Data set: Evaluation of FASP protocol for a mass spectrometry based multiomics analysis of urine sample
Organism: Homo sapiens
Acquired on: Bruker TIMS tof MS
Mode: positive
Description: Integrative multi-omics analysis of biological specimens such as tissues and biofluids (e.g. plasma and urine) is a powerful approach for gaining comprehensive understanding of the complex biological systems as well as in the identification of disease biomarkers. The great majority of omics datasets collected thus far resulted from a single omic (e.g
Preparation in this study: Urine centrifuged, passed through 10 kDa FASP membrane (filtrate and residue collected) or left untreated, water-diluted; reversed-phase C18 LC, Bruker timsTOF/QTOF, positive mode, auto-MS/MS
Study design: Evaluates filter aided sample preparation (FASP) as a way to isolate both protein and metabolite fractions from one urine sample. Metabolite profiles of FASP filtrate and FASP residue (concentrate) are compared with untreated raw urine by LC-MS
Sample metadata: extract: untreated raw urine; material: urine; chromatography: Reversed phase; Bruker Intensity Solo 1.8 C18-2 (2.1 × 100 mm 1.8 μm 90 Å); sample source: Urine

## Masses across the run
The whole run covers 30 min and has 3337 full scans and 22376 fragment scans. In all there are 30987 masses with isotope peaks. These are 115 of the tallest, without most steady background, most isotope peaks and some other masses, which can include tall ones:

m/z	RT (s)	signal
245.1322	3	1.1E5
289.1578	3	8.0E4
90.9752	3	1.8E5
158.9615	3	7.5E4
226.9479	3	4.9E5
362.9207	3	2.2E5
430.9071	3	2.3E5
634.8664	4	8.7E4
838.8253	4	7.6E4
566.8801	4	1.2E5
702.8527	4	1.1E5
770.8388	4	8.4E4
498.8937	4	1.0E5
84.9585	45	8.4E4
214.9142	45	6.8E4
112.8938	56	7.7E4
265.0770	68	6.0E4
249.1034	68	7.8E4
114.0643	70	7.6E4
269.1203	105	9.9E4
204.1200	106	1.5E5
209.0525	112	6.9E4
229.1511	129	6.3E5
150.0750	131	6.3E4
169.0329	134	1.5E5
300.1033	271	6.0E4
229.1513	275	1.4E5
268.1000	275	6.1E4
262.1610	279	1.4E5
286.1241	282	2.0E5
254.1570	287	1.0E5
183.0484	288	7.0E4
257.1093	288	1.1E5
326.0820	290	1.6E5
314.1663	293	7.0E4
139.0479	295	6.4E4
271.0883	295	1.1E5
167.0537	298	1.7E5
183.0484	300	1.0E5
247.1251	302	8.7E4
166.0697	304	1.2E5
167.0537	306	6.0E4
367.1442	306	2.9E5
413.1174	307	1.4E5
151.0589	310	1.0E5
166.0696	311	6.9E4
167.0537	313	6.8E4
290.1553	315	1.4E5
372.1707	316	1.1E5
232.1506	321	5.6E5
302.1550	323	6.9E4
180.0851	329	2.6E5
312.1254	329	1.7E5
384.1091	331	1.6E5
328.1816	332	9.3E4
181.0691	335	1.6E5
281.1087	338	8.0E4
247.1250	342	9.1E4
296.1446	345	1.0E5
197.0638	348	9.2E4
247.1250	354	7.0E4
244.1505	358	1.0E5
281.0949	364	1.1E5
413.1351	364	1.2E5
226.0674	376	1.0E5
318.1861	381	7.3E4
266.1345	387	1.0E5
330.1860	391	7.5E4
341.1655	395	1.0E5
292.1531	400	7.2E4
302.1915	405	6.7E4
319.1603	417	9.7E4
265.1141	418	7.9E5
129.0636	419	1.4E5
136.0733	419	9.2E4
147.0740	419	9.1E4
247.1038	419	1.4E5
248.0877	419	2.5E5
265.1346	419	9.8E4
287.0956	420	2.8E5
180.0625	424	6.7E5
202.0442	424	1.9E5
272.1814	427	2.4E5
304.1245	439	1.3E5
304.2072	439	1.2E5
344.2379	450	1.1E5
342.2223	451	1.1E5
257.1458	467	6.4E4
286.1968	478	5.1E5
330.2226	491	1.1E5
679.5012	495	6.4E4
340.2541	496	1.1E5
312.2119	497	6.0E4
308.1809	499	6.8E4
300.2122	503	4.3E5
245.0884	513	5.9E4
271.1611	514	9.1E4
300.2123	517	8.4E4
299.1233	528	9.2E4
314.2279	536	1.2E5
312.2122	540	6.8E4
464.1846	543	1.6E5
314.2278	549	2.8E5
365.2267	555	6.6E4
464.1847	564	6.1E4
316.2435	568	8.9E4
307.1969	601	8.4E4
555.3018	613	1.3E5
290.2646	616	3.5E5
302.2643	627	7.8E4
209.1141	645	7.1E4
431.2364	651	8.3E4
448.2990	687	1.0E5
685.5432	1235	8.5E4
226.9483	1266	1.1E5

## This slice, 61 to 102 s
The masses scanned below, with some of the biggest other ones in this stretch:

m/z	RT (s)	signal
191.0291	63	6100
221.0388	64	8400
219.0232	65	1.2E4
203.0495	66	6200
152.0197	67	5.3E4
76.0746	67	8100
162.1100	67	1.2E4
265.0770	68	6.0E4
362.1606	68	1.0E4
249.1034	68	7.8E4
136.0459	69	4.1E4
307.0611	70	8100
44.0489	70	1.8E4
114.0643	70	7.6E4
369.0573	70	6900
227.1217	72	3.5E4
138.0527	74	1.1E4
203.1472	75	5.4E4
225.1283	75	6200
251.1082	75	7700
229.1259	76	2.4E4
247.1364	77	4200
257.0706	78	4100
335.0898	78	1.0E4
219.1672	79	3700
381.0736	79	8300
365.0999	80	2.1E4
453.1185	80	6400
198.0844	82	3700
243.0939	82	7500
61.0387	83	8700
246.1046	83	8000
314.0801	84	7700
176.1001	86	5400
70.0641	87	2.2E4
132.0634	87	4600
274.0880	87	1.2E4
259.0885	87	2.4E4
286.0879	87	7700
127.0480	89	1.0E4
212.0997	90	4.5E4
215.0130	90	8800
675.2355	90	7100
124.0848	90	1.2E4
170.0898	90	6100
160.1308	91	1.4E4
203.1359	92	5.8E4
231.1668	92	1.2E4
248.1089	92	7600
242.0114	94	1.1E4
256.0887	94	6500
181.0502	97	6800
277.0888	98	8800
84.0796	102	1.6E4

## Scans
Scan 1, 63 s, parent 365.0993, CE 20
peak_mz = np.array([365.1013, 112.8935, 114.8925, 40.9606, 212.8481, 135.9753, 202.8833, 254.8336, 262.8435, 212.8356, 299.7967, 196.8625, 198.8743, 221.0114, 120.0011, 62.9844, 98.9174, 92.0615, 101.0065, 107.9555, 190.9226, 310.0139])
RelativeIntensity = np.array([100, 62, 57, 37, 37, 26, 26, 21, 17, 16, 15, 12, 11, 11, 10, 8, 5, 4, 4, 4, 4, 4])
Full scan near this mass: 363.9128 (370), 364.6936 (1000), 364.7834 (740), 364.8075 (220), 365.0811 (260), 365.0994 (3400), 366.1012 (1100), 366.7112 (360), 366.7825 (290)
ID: Best ion formula, uncertain: C12H22NaO11+. A better scan would help confirm this. Much of the strong signal is not assigned to this ion.

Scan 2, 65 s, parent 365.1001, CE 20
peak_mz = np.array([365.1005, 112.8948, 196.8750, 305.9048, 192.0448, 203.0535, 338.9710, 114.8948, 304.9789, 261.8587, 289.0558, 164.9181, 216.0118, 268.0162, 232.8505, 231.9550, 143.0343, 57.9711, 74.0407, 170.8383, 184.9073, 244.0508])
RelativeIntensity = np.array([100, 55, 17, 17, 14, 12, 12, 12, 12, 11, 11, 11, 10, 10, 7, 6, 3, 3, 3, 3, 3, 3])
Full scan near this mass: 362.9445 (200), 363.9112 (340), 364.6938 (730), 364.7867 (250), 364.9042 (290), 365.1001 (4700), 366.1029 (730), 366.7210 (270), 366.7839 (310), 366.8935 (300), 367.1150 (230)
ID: Best ion formula, uncertain: C12H22NaO11+. A better scan would help confirm this.

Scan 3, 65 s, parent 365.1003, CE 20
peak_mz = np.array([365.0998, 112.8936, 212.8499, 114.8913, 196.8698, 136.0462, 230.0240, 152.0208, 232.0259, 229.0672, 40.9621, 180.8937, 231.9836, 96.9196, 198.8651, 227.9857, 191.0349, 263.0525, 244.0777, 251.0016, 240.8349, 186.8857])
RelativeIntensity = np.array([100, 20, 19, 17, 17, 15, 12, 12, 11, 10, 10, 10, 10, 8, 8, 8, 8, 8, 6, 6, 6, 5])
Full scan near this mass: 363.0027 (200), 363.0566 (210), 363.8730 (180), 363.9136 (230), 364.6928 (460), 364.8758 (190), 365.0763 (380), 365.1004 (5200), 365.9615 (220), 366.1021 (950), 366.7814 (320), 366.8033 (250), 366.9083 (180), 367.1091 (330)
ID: Best ion formula, uncertain: C12H22NaO11+. A better scan would help confirm this.

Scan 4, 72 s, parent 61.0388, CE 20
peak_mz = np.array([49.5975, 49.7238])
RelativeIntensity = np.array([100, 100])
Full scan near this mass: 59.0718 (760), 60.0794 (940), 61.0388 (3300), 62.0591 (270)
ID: Best ion formula, uncertain: CH5N2O+. A better scan would help confirm this. Much of the strong signal is not assigned to this ion.

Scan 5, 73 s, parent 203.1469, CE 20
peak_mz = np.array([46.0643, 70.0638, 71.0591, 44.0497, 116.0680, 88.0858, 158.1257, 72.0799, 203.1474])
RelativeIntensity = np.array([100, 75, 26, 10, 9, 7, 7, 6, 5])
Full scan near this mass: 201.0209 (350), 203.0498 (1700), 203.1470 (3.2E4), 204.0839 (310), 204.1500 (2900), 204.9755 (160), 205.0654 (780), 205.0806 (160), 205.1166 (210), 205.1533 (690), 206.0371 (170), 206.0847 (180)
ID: Likely formula C8H18N4O2 ([M+H]+, ion C8H19N4O2+). Class: Carboxylic acids and derivatives.
Peak formulas, by exact mass: 44.0497 = C2H6N+; 46.0643 = C2H8N+; 70.0638 = C4H8N+; 71.0591 = C3H7N2+; 72.0799 = C4H10N+; 88.0858 = C3H10N3+; 203.1474 = C8H19N4O2+ precursor

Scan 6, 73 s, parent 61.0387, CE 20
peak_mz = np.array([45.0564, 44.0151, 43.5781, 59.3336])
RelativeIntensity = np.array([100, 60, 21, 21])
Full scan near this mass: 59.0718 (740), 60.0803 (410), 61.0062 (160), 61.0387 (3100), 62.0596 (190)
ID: Composition CH5N2O+; not identified further. A better scan would help confirm this. Much of the strong signal is not assigned to this ion.

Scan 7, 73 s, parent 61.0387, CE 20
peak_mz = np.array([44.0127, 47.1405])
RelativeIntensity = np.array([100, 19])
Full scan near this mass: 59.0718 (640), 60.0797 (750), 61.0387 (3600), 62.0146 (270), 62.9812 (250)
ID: Likely Urea, NC(N)=O (CH4N2O, [M+H]+). A better scan would help confirm this.
Peak formulas, by exact mass: 44.0127 = CH2NO+
Ranked candidates for CH4N2O [M+H]+: Urea, NC(N)=O, p=0.74; other, p=0.26

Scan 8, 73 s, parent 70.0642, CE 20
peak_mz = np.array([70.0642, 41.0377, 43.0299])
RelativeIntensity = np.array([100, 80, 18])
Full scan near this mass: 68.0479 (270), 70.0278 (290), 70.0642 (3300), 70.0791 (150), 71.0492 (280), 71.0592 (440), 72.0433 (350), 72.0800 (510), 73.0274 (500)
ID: Composition C4H8N+; not identified further. A better scan would help confirm this.
Peak formulas, by exact mass: 41.0377 = C3H5+; 70.0642 = C4H8N+ precursor

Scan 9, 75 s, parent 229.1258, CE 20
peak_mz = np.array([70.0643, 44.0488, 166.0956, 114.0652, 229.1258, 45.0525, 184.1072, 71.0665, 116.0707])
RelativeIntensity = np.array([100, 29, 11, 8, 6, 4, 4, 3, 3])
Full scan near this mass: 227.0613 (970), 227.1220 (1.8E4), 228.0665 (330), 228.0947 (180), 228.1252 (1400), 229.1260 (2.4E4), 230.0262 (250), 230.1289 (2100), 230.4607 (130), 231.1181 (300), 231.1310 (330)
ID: Likely formula C9H16N4O3 ([M+H]+, ion C9H17N4O3+). Class: Carboxylic acids and derivatives.
Peak formulas, by exact mass: 44.0488 = C2H6N+; 70.0643 = C4H8N+; 114.0652 = C4H8N3O+; 166.0956 = C8H12N3O+; 229.1258 = C9H17N4O3+ precursor
Ranked candidates for C9H16N4O3 [M+H]+: CC1NC(=NCCCC(N)C(=O)O)N=C1O, p=0.23; CN1CC(=O)NC1=NCCCC(N)C(=O)O (in silico), p=0.05; CC1N=C(NC(CCCN)C(=O)O)NC1=O, p=0.04; other, p=0.68

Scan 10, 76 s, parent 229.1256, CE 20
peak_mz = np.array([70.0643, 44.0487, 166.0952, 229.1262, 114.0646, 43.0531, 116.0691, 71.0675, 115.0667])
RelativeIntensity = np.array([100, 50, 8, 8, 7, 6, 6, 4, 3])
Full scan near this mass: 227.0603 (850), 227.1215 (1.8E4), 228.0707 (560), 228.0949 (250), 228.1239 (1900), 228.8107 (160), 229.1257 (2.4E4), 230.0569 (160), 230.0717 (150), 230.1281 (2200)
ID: Likely formula C9H16N4O3 ([M+H]+, ion C9H17N4O3+). Class: Carboxylic acids and derivatives.
Peak formulas, by exact mass: 43.0531 = C3H7+; 44.0487 = C2H6N+; 70.0643 = C4H8N+; 114.0646 = C4H8N3O+; 116.0691 = C5H10NO2+; 166.0952 = C8H12N3O+; 229.1262 = C9H17N4O3+ precursor
Ranked candidates for C9H16N4O3 [M+H]+: CC1NC(=NCCCC(N)C(=O)O)N=C1O, p=0.23; CN1CC(=O)NC1=NCCCC(N)C(=O)O (in silico), p=0.05; CC1N=C(NC(CCCN)C(=O)O)NC1=O, p=0.04; other, p=0.68

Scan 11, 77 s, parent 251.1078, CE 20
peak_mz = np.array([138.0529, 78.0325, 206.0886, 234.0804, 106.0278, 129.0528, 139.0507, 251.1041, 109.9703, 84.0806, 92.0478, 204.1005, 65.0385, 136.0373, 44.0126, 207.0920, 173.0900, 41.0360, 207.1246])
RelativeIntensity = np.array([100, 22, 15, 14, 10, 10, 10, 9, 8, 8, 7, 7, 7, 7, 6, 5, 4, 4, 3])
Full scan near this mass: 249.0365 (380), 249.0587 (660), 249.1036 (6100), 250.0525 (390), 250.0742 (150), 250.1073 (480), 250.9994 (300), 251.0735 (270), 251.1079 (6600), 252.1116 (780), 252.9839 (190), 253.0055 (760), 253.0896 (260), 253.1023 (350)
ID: Appears at about the same time as scan 9, and the two masses fit one molecule, C9H16N4O3, as [M+H]+ there and [M+Na]+ here. That would make the ion C9H16N4NaO3+.
Peak formulas, by exact mass: 44.0126 = CH2NO+; 65.0385 = C5H5+; 84.0806 = C5H10N+; 106.0278 = C6H4NO+; 139.0507 = C6H7N2O2+; 206.0886 = C8H13N3NaO2+

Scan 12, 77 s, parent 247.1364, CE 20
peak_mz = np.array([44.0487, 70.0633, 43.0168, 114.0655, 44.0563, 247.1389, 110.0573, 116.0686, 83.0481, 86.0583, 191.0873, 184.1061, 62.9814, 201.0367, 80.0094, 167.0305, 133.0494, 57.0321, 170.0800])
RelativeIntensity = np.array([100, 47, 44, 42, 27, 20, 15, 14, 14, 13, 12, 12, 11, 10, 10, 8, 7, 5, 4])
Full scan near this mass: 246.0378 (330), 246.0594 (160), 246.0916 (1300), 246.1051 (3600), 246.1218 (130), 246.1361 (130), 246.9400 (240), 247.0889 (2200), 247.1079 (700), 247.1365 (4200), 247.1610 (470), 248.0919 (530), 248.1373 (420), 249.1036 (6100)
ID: Best ion formula, uncertain: C9H19N4O4+. Another ion of the same compound would help confirm this.
Peak formulas, by exact mass: 43.0168 = C2H3O+; 44.0487 = C2H6N+; 57.0321 = C3H5O+; 70.0633 = C4H8N+; 83.0481 = C5H7O+; 114.0655 = C4H8N3O+; 170.0800 = C8H12NO3+; 184.1061 = C8H14N3O2+; 247.1389 = C9H19N4O4+ precursor

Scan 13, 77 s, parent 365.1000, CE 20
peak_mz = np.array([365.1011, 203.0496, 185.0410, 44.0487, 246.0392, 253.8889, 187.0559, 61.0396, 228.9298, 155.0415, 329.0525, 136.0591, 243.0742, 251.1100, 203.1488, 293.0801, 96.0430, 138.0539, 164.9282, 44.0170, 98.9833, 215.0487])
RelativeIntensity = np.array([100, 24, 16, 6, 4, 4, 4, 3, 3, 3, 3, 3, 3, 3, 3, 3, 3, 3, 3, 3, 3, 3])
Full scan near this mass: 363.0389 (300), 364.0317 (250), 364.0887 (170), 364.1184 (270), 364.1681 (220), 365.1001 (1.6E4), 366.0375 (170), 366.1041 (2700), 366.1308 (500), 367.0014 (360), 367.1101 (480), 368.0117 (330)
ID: Best ion formula, uncertain: C12H22NaO11+. A better scan would help confirm this.
Peak formulas, by exact mass: 185.0410 = C6H10NaO5+; 187.0559 = C6H12NaO5+; 203.0496 = C6H12NaO6+; 251.1100 = C10H19O7+; 293.0801 = C9H18NaO9+; 365.1011 = C12H22NaO11+ precursor

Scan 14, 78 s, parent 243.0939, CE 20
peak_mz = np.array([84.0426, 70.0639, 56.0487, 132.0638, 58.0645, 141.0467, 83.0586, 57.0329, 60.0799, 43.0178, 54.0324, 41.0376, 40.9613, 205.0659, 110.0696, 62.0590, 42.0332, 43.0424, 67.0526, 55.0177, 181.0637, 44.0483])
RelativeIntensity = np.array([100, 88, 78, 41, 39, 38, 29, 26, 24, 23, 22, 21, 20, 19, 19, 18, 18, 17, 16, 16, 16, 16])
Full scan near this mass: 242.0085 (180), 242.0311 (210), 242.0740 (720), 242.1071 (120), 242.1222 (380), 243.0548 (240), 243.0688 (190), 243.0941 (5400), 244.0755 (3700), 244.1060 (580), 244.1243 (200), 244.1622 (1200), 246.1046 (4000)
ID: Low-mass fragments fit 132.0638 C5H10NO3+, 70.0639 C4H8N+, 62.0590 C2H8NO+, 60.0799 C3H10N+, 58.0645 C3H8N+, 57.0329 C3H5O+, 56.0487 C3H6N+, 55.0177 C3H3O+, 54.0324 C3H4N+, 44.0483 C2H6N+, 43.0178 C2H3O+, 42.0332 C2H4N+, 41.0376 C3H5+. Often a marker: 70.0639 (proline immonium); isomers are possible. Candidate ion formulas, none certain: C10H15N2O5+ 0.36. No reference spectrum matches.

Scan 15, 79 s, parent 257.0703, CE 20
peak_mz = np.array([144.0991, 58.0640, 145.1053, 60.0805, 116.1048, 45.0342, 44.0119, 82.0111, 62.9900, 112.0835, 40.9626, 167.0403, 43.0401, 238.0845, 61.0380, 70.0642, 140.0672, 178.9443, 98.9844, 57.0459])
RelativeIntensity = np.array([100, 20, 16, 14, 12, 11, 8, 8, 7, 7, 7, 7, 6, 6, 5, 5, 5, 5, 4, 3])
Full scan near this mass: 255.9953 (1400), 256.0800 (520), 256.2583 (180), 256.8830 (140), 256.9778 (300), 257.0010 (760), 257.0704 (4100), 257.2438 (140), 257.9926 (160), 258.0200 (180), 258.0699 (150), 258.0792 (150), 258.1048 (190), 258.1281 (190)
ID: Low-mass fragments fit 70.0642 C4H8N+, 60.0805 C3H10N+, 58.0640 C3H8N+, 45.0342 C2H5O+. No confident formula. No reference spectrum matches.

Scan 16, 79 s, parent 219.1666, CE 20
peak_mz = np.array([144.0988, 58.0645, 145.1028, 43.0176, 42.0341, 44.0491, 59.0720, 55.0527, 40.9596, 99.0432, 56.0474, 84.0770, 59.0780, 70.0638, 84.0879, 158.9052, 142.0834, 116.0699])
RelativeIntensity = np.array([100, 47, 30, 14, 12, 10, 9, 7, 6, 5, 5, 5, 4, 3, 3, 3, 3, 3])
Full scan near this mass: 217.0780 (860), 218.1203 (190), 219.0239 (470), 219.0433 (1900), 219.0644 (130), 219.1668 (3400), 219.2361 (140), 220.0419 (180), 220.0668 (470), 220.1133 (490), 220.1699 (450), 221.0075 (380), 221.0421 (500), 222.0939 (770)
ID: Best ion formula, uncertain: C10H23N2O3+. Much of the strong signal is not assigned to this ion.

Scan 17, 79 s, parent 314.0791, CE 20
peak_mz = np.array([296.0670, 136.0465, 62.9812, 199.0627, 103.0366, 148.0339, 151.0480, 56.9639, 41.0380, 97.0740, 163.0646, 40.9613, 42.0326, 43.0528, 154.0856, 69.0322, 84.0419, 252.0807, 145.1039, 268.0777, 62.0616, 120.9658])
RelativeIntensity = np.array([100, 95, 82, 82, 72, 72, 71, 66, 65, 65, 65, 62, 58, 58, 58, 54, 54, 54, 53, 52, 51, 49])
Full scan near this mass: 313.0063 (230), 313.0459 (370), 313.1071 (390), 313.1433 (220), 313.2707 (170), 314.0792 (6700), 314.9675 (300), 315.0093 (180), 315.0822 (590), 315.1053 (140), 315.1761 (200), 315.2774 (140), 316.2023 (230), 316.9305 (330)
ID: Precursor loses H2O to 296.0670. Low-mass fragments fit 103.0366 C4H7O3+, 43.0528 C3H7+, 42.0326 C2H4N+, 41.0380 C3H5+. Candidate ion formulas, none certain: C12H16N3O5S+ 0.24. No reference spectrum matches.

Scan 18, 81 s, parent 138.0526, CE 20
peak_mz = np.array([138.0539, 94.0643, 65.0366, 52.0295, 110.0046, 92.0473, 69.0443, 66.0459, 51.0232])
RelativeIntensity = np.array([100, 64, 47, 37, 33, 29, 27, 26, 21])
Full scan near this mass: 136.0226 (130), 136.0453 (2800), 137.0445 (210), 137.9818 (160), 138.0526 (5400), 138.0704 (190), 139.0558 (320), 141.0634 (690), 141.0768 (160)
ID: Composition C7H8NO2+; not identified further.
Peak formulas, by exact mass: 51.0232 = C4H3+; 65.0366 = C5H5+; 92.0473 = C6H6N+; 94.0643 = C6H8N+; 138.0539 = C7H8NO2+ precursor

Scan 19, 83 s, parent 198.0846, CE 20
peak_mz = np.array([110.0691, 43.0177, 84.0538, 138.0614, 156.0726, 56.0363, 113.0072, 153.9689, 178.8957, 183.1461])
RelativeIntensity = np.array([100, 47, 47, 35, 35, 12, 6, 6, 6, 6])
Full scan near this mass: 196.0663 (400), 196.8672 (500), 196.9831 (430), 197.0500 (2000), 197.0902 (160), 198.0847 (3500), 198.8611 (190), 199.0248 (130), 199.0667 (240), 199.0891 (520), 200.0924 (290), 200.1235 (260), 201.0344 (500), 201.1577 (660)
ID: Likely formula C6H13N3O3 ([M+Na]+, ion C6H13N3NaO3+). Another ion of the same compound would help confirm this.
Peak formulas, by exact mass: 43.0177 = C2H3O+; 138.0614 = C4H9N3NaO+; 156.0726 = C4H11N3NaO2+

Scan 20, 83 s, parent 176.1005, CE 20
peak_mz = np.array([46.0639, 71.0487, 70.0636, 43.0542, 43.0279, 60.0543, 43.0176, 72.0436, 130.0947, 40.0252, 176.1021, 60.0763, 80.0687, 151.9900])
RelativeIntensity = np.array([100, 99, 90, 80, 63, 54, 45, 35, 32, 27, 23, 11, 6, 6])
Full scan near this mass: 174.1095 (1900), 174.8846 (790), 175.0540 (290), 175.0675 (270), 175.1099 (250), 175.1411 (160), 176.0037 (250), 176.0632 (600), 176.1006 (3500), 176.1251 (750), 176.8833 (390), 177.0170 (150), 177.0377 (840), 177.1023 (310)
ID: Likely formula C6H13N3O3 ([M+H]+, ion C6H14N3O3+).
Peak formulas, by exact mass: 43.0176 = C2H3O+; 43.0542 = C3H7+; 46.0639 = C2H8N+; 70.0636 = C4H8N+; 71.0487 = C4H7O+; 72.0436 = C3H6NO+; 176.1021 = C6H14N3O3+ precursor
Ranked candidates for C6H13N3O3 [M+H]+: 5-Guanidino-2-hydroxypentanoic acid, N=C(N)NCCCC(O)C(=O)O, p=0.35; other, p=0.65

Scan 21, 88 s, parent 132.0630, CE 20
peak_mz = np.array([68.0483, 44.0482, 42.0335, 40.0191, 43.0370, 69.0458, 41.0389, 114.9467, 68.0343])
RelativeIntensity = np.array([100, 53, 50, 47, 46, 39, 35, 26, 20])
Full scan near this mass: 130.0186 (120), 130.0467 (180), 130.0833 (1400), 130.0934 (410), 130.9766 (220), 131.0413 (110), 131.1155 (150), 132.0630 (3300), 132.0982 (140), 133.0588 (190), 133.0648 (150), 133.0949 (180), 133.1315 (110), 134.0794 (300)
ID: Best ion formula, uncertain: C5H10NO3+. A better scan would help confirm this.
Peak formulas, by exact mass: 40.0191 = C2H2N+; 41.0389 = C3H5+; 42.0335 = C2H4N+; 44.0482 = C2H6N+; 68.0483 = C4H6N+
Ranked candidates for C5H9NO3 [M+H]+: 4-hydroxyproline, O=C(O)C1CC(O)CN1, p=0.16; other, p=0.84

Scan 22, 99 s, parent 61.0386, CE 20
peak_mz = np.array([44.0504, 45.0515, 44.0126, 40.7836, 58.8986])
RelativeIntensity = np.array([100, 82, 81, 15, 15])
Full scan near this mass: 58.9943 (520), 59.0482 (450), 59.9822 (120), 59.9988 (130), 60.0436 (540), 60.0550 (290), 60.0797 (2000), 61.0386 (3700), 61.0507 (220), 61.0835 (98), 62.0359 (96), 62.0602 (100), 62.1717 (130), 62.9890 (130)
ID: Composition CH5N2O+; not identified further. A better scan would help confirm this. Much of the strong signal is not assigned to this ion.

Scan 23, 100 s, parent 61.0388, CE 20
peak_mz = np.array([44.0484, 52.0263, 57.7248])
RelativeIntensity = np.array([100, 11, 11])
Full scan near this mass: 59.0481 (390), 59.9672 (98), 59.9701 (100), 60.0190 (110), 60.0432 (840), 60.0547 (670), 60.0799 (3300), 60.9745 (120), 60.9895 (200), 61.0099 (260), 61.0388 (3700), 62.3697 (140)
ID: Best ion formula, uncertain: CH5N2O+. A better scan would help confirm this. Much of the strong signal is not assigned to this ion.

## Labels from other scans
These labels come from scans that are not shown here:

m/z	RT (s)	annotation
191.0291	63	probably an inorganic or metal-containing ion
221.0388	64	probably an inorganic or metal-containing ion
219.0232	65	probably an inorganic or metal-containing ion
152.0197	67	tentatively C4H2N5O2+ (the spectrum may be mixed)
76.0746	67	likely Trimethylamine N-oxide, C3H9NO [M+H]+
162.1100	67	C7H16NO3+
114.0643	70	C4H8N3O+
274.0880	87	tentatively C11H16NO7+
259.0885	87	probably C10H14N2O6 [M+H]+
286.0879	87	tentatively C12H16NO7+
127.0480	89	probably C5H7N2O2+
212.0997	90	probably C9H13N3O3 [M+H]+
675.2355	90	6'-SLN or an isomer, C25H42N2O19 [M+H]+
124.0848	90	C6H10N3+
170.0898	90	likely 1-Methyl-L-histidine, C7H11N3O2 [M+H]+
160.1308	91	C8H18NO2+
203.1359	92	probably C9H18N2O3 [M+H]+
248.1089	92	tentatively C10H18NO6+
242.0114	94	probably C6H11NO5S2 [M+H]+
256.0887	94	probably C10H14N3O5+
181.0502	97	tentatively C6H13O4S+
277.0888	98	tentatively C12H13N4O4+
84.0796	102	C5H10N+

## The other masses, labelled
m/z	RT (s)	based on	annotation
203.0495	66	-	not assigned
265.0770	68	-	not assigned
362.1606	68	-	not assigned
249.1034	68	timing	probably [2M+Na]+ of the molecule that gives 114.0643 (C4H7N3O)
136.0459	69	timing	probably [M+Na]+ of the molecule that gives 114.0643 (C4H7N3O)
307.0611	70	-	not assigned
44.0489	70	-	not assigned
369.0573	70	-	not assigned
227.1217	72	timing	probably [2M+H]+ of the molecule that gives 114.0643 (C4H7N3O)
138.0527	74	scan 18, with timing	C7H8NO2+, probably an in-source fragment of the molecule that gives 251.1082 (C9H16N4O3)
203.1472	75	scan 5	probably C8H18N4O2 [M+H]+
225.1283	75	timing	probably [M+Na]+ of the molecule that gives 203.1472 (C8H18N4O2)
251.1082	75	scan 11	probably C9H16N4O3 [M+Na]+
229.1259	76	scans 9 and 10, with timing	probably [M+H]+ of the molecule that gives 251.1082 (C9H16N4O3)
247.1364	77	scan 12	tentatively C9H19N4O4+
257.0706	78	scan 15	not assigned
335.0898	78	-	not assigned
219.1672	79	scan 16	tentatively C10H23N2O3+ (the spectrum may be mixed)
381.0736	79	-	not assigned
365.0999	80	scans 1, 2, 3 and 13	tentatively C12H22NaO11+ (the spectrum may be mixed)
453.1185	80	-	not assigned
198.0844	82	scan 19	probably C6H13N3O3 [M+Na]+
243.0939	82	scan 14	not assigned
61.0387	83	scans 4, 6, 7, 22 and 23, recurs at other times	likely Urea, CH4N2O [M+H]+ (perhaps background, or a peak's tail)
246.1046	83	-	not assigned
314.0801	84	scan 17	not assigned
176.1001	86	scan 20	probably C6H13N3O3 [M+H]+
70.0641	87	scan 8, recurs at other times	probably C4H8N+ (perhaps background, or a peak's tail)
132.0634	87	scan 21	tentatively C5H10NO3+
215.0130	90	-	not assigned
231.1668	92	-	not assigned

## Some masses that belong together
- At 70 s, 4 masses probably come from one molecule, C4H7N3O: 114.0643 [M+H]+, 136.0459 [M+Na]+, 227.1217 [2M+H]+ and 249.1034 [2M+Na]+.
- At 75 s, 2 masses probably come from one molecule, C8H18N4O2: 203.1472 [M+H]+ and 225.1283 [M+Na]+.
- At 75 s, 3 masses probably come from one molecule, C9H16N4O3: 251.1082 [M+Na]+, 229.1259 [M+H]+ and 138.0527 fragment.